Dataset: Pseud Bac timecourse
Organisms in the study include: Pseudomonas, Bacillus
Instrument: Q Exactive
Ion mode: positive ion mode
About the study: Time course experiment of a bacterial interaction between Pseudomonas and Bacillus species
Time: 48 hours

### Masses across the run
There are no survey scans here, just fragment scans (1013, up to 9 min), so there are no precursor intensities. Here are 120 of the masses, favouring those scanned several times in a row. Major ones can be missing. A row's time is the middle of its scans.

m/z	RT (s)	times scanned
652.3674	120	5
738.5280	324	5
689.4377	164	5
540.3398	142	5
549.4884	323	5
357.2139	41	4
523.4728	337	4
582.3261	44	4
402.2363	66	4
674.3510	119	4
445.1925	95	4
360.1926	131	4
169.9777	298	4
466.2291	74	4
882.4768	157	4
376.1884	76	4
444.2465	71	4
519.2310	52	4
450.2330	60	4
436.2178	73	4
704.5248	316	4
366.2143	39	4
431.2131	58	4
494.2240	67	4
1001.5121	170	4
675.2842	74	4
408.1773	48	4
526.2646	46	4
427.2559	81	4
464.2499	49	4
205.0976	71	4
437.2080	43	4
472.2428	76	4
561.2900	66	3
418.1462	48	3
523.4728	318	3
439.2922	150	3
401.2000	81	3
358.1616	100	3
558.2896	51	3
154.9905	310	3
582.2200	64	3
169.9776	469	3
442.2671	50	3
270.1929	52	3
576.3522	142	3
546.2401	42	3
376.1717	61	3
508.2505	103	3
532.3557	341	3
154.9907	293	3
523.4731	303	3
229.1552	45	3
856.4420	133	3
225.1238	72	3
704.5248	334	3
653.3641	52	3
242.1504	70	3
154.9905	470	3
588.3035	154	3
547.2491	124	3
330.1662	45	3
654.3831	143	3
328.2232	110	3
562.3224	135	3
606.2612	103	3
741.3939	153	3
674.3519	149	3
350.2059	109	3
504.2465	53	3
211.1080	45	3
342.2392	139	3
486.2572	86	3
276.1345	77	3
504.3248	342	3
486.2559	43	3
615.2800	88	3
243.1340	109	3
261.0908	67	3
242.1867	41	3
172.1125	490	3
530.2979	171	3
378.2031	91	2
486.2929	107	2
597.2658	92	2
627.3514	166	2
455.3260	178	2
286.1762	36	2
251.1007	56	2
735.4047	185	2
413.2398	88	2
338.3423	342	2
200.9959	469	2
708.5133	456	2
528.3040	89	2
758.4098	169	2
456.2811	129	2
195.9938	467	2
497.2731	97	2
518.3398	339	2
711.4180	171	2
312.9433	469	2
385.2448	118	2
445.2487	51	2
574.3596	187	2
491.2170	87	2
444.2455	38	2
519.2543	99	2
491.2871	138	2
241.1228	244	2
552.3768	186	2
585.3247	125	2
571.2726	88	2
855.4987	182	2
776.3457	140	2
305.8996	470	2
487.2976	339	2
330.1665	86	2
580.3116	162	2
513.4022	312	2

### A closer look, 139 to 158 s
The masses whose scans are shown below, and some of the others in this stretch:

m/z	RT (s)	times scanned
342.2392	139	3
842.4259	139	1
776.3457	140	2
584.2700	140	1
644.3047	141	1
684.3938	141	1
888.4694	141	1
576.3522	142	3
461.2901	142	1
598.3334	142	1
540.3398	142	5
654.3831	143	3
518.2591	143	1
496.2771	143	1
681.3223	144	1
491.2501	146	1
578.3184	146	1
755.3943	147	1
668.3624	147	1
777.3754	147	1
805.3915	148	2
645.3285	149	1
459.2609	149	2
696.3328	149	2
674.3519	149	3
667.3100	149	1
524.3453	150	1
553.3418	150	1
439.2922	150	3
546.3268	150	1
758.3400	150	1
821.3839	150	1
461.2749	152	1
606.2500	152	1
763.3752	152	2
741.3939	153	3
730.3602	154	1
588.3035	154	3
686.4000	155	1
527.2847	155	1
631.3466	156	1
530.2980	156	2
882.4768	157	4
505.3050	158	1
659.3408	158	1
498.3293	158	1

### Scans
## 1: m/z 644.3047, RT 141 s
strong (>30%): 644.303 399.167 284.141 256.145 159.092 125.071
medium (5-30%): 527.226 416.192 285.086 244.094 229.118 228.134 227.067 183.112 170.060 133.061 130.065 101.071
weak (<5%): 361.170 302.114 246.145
Likely formula C30H41N7O9 ([M+H]+, ion C30H42N7O9+). Likely class: Polypeptides.
Possible structures for C30H41N7O9 [M+H]+ (probability): CC(C)C(NC(=O)C(CCC(N)=O)NC(=O)C(CC(=O)O)NC(=O)C(Cc1c[nH]c2ccccc12)NC(=O)C1CCCN1)C(=O)O (in silico): 20% | not listed: 80%

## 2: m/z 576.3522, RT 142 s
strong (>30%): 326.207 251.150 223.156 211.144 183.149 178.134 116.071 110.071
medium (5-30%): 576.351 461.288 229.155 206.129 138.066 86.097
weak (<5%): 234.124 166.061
Likely formula C28H45N7O6 ([M+H]+, ion C28H46N7O6+). Likely class: Polypeptides.

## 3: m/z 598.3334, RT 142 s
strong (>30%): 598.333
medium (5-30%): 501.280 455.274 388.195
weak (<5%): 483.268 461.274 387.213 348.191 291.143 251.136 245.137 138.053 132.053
Comes out with scan 2, and the two masses fit one molecule, C28H45N7O6, as [M+H]+ there and [M+Na]+ here. The ion is then C28H45N7NaO6+.

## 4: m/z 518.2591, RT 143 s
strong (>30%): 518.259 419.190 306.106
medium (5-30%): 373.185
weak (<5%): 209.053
Likely formula C23H37N5O7 ([M+Na]+, ion C23H37N5NaO7+). Likely class: Polypeptides.
Possible structures for C23H37N5O7 [M+Na]+ (probability): CCC(C)C(NC(=O)C1CCCN1C(=O)CNC(=O)C1CCC(=O)N1)C(=O)NC(C(=O)O)C(C)C (in silico): 15% | CC(C)CC(NC(=O)C1CCCN1C(=O)CNC(=O)C1CCC(=O)N1)C(=O)NC(C(=O)O)C(C)C (in silico): 7% | not listed: 78%

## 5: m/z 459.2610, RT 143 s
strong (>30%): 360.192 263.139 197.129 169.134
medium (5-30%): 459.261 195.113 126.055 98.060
Fragments: 360.192 C19H26N3O4+, 263.139 C14H19N2O3+, 197.129 C10H17N2O2+, 169.134 C9H17N2O+, 126.055 C6H8NO2+, 98.060 C5H8NO+. Likely formula C24H34N4O5 ([M+H]+, ion C24H35N4O5+). Likely class: Polypeptides.
Possible structures for C24H34N4O5 [M+H]+ (probability): CC(C)C(N)C(=O)N1CCCC1C(=O)N1CCCC1C(=O)NC(Cc1ccccc1)C(=O)O (in silico): 23% | not listed: 77%

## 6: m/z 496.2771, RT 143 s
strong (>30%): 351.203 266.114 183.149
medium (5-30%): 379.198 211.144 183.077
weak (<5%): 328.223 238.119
Elutes with scan 4, and together they fit one molecule, C23H37N5O7, as [M+Na]+ there and [M+H]+ here. That would make the ion C23H38N5O7+.
Possible structures for C23H37N5O7 [M+H]+ (probability): CCC(C)C(NC(=O)C1CCCN1C(=O)CNC(=O)C1CCC(=O)N1)C(=O)NC(C(=O)O)C(C)C (in silico): 15% | CC(C)CC(NC(=O)C1CCCN1C(=O)CNC(=O)C1CCC(=O)N1)C(=O)NC(C(=O)O)C(C)C (in silico): 4% | not listed: 81%

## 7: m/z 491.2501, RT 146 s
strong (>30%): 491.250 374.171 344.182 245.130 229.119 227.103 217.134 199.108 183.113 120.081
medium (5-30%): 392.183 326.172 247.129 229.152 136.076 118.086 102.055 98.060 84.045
Likely formula C24H34N4O7 ([M+H]+, ion C24H35N4O7+). Likely class: Polypeptides.
Possible structures for C24H34N4O7 [M+H]+ (probability): CC(C)C(NC(=O)C(CCC(=O)O)NC(=O)C1CCCN1C(=O)C(N)Cc1ccccc1)C(=O)O (in silico): 23% | not listed: 77%

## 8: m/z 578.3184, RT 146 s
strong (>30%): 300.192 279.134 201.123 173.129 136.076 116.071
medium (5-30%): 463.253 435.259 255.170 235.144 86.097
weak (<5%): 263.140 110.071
Likely formula C28H43N5O8 ([M+H]+, ion C28H44N5O8+). Likely class: Carboxylic acids and derivatives.
Possible structures for C28H43N5O8 [M+H]+ (probability): CC(C)CC(NC(=O)C(N)CO)C(=O)NC(C(=O)NC(Cc1ccc(O)cc1)C(=O)N1CCCC1C(=O)O)C(C)C (in silico): 10% | not listed: 90%

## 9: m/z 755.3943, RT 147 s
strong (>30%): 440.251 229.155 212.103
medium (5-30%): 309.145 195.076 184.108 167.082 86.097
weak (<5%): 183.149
Peaks explained: 229.155 C11H21N2O3+, 212.103 C9H14N3O3+. Likely formula C33H54N8O12 ([M+H]+, ion C33H55N8O12+).

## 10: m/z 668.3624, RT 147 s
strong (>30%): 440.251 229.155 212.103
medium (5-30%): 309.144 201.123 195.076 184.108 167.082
Likely formula C30H49N7O10 ([M+H]+, ion C30H50N7O10+). Likely class: Peptidomimetics.

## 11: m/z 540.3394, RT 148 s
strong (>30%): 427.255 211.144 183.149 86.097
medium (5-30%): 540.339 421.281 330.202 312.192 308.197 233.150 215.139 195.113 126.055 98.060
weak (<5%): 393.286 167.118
Assigned ions: 427.255 C20H35N4O6+, 211.144 C11H19N2O2+, 183.149 C10H19N2O+. Likely formula C26H45N5O7 ([M+H]+, ion C26H46N5O7+). Likely class: Polypeptides.
Possible structures for C26H45N5O7 [M+H]+ (probability): CCC(C)C(N)C(=O)N1CCCC1C(=O)N1CCCC1C(=O)NC(CC(C)C)C(=O)NC(C(=O)O)C(C)O: 46% | CCC(C)C(N)C(=O)N1CCCC1C(=O)N1CCCC1C(=O)NC(C(=O)NC(C(=O)O)C(C)O)C(C)CC (in silico): 4% | CC(C)CC(N)C(=O)N1CCCC1C(=O)N1CCCC1C(=O)NC(CC(C)C)C(=O)NC(C(=O)O)C(C)O (in silico): 3% | not listed: 47%

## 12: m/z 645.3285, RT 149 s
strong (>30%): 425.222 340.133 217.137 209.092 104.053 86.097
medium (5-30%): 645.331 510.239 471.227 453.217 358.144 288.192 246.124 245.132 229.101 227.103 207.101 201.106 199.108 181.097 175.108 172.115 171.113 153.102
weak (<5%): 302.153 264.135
Likely formula C28H48N6O9S ([M+H]+, ion C28H49N6O9S+). Likely class: Polypeptides.

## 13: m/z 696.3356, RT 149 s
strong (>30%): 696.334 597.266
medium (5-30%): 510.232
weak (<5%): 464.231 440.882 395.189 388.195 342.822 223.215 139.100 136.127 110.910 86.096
Likely formula C32H47N7O9 ([M+Na]+, ion C32H47N7NaO9+).

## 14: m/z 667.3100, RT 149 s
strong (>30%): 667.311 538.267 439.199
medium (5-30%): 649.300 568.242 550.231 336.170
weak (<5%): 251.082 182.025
Comes out with scan 12, and together they fit one molecule, C28H48N6O9S, as [M+H]+ there and [M+Na]+ here. The ion is then C28H48N6NaO9S+.

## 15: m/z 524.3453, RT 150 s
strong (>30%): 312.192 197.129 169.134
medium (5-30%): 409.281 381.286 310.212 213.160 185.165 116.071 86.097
Fragments: 312.192 C15H26N3O4+, 197.129 C10H17N2O2+, 169.134 C9H17N2O+, 116.071 C5H10NO2+. Tentatively CC(C)CC(NC(=O)C(N)C(C)C)C(=O)N1CCCC1C(=O)NC(C(=O)N1CCCC1C(=O)O)C(C)C or a related isomer (C26H45N5O6, [M+H]+). Likely class: Polypeptides.

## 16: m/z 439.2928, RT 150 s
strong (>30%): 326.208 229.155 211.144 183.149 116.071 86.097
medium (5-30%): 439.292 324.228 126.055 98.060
Likely formula C22H38N4O5 ([M+H]+, ion C22H39N4O5+). Likely class: Polypeptides.
Possible structures for C22H38N4O5 [M+H]+ (probability): CC(C)CC(N)C(=O)N1CCCC1C(=O)NC(CC(C)C)C(=O)N1CCCC1C(=O)O (in silico): 7% | CCC(C)C(N)C(=O)N1CCCC1C(=O)NC(CC(C)C)C(=O)N1CCCC1C(=O)O (in silico): 4% | CCC(C)C(NC(=O)C1CCCN1C(=O)C(N)CC(C)C)C(=O)N1CCCC1C(=O)O (in silico): 3% | not listed: 86%

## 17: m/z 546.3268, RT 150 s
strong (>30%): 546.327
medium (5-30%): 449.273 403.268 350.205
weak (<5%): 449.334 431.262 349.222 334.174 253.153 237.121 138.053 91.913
Elutes with scan 15, and together they fit one molecule, C26H45N5O6, as [M+H]+ there and [M+Na]+ here. So this ion is probably C26H45N5NaO6+.
Possible structures for C26H45N5O6 [M+Na]+ (probability): CCC(C)C(N)C(=O)NC(C(=O)N1CCCC1C(=O)NC(C(=O)N1CCCC1C(=O)O)C(C)C)C(C)C (in silico): 13% | CC(C)CC(NC(=O)C(N)C(C)C)C(=O)N1CCCC1C(=O)NC(C(=O)N1CCCC1C(=O)O)C(C)C: 9% | CC(C)CC(N)C(=O)NC(C(=O)N1CCCC1C(=O)NC(C(=O)N1CCCC1C(=O)O)C(C)C)C(C)C (in silico): 5% | not listed: 73%

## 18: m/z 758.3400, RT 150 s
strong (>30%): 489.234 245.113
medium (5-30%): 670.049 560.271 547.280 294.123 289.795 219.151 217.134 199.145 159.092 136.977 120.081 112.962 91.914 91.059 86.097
Fragments with one fitting formula: 159.092 C10H11N2+, 120.081 C8H10N+, 86.097 C5H12N+. Formula: undetermined. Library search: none.

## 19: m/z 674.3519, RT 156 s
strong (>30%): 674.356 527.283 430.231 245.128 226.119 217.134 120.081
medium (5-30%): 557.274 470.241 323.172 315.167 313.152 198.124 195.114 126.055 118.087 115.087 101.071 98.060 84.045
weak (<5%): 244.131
Appears at about the same time as scan 13, and together they fit one molecule, C32H47N7O9, as [M+Na]+ there and [M+H]+ here. [M+H]+ of C32H47N7O9; probably CC(C)C(NC(=O)C(CO)NC(=O)C(CCC(N)=O)NC(=O)C1CCCN1C(=O)C1CCCN1C(=O)C(N)Cc1ccccc1)C(=O)O or a near isomer. Likely class: Polypeptides.

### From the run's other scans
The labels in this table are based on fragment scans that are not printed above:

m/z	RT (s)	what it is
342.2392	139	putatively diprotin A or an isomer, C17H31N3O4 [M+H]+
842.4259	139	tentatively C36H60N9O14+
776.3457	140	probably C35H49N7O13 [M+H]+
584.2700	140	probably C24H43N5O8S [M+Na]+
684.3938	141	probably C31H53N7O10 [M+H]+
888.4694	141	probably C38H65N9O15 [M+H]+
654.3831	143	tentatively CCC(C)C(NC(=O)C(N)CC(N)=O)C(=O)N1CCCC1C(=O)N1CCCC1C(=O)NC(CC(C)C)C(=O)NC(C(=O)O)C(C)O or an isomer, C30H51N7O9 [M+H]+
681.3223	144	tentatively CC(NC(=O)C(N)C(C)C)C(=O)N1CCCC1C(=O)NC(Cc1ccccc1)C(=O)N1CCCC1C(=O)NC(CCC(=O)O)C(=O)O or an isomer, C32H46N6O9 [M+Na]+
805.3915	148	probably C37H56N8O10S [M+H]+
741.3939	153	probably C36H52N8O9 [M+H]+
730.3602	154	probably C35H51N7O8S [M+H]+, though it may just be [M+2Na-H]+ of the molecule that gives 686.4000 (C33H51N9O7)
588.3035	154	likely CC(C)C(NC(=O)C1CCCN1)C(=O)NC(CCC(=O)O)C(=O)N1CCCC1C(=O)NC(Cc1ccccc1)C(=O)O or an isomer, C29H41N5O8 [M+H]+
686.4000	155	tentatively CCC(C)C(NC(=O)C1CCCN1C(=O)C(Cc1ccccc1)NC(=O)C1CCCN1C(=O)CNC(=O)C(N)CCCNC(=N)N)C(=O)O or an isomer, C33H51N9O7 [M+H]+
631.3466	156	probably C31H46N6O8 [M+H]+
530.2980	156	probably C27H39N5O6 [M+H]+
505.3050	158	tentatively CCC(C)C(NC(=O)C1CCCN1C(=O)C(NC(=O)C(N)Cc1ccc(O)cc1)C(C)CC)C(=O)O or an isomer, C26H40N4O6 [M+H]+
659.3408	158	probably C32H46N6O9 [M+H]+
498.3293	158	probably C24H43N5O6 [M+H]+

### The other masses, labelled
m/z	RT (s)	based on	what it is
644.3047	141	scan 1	probably C30H41N7O9 [M+H]+
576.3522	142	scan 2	probably C28H45N7O6 [M+H]+
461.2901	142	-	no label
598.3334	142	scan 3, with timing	probably [M+Na]+ of the molecule that gives 576.3522 (C28H45N7O6)
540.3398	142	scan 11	probably C26H45N5O7 [M+H]+
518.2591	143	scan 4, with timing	probably [M+Na]+ of the molecule that gives 496.2771 (C23H37N5O7)
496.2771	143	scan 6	probably C23H37N5O7 [M+H]+
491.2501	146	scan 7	probably C24H34N4O7 [M+H]+
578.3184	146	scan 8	probably C28H43N5O8 [M+H]+
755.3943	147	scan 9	probably C33H54N8O12 [M+H]+
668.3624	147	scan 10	probably C30H49N7O10 [M+H]+
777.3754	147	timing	probably [M+Na]+ of the molecule that gives 755.3943 (C33H54N8O12)
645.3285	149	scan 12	probably C28H48N6O9S [M+H]+
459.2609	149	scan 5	probably C24H34N4O5 [M+H]+
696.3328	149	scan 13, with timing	probably [M+Na]+ of the molecule that gives 674.3519 (C32H47N7O9)
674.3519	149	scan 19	likely CC(C)C(NC(=O)C(CO)NC(=O)C(CCC(N)=O)NC(=O)C1CCCN1C(=O)C1CCCN1C(=O)C(N)Cc1ccccc1)C(=O)O or an isomer, C32H47N7O9 [M+H]+
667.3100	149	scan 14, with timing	probably [M+Na]+ of the molecule that gives 645.3285 (C28H48N6O9S)
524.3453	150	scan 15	tentatively CC(C)CC(NC(=O)C(N)C(C)C)C(=O)N1CCCC1C(=O)NC(C(=O)N1CCCC1C(=O)O)C(C)C or an isomer, C26H45N5O6 [M+H]+
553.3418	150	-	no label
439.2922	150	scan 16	probably C22H38N4O5 [M+H]+
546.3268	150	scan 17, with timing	probably [M+Na]+ of the molecule that gives 524.3453 (C26H45N5O6)
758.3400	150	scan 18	no label
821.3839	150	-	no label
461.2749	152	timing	probably [M+Na]+ of the molecule that gives 439.2922 (C22H38N4O5)
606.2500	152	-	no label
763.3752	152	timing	probably [M+Na]+ of the molecule that gives 741.3939 (C36H52N8O9)
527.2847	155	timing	probably [M+Na]+ of the molecule that gives 505.3050 (C26H40N4O6)
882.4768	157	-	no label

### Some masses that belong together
- At 142 s, 2 masses probably come from one molecule, C28H45N7O6: 576.3522 [M+H]+ and 598.3334 [M+Na]+.
- At 143 s, 2 masses probably come from one molecule, C23H37N5O7: 496.2771 [M+H]+ and 518.2591 [M+Na]+.
- At 147 s, 2 masses probably come from one molecule, C33H54N8O12: 755.3943 [M+H]+ and 777.3754 [M+Na]+.
- At 149 s, 2 masses probably come from one molecule, C28H48N6O9S: 645.3285 [M+H]+ and 667.3100 [M+Na]+.
- At 149 s, 2 masses probably come from one molecule, likely CC(C)C(NC(=O)C(CO)NC(=O)C(CCC(N)=O)NC(=O)C1CCCN1C(=O)C1CCCN1C(=O)C(N)Cc1ccccc1)C(=O)O or an isomer (C32H47N7O9): 674.3519 [M+H]+ and 696.3328 [M+Na]+.
- At 150 s, 2 masses probably come from one molecule, tentatively CC(C)CC(NC(=O)C(N)C(C)C)C(=O)N1CCCC1C(=O)NC(C(=O)N1CCCC1C(=O)O)C(C)C or an isomer (C26H45N5O6): 524.3453 [M+H]+ and 546.3268 [M+Na]+.
- At 150 s, 2 masses probably come from one molecule, C22H38N4O5: 439.2922 [M+H]+ and 461.2749 [M+Na]+.
- At 153 s, 2 masses probably come from one molecule, C36H52N8O9: 741.3939 [M+H]+ and 763.3752 [M+Na]+.
- At 158 s, 2 masses probably come from one molecule, tentatively CCC(C)C(NC(=O)C1CCCN1C(=O)C(NC(=O)C(N)Cc1ccc(O)cc1)C(C)CC)C(=O)O or an isomer (C26H40N4O6): 505.3050 [M+H]+ and 527.2847 [M+Na]+.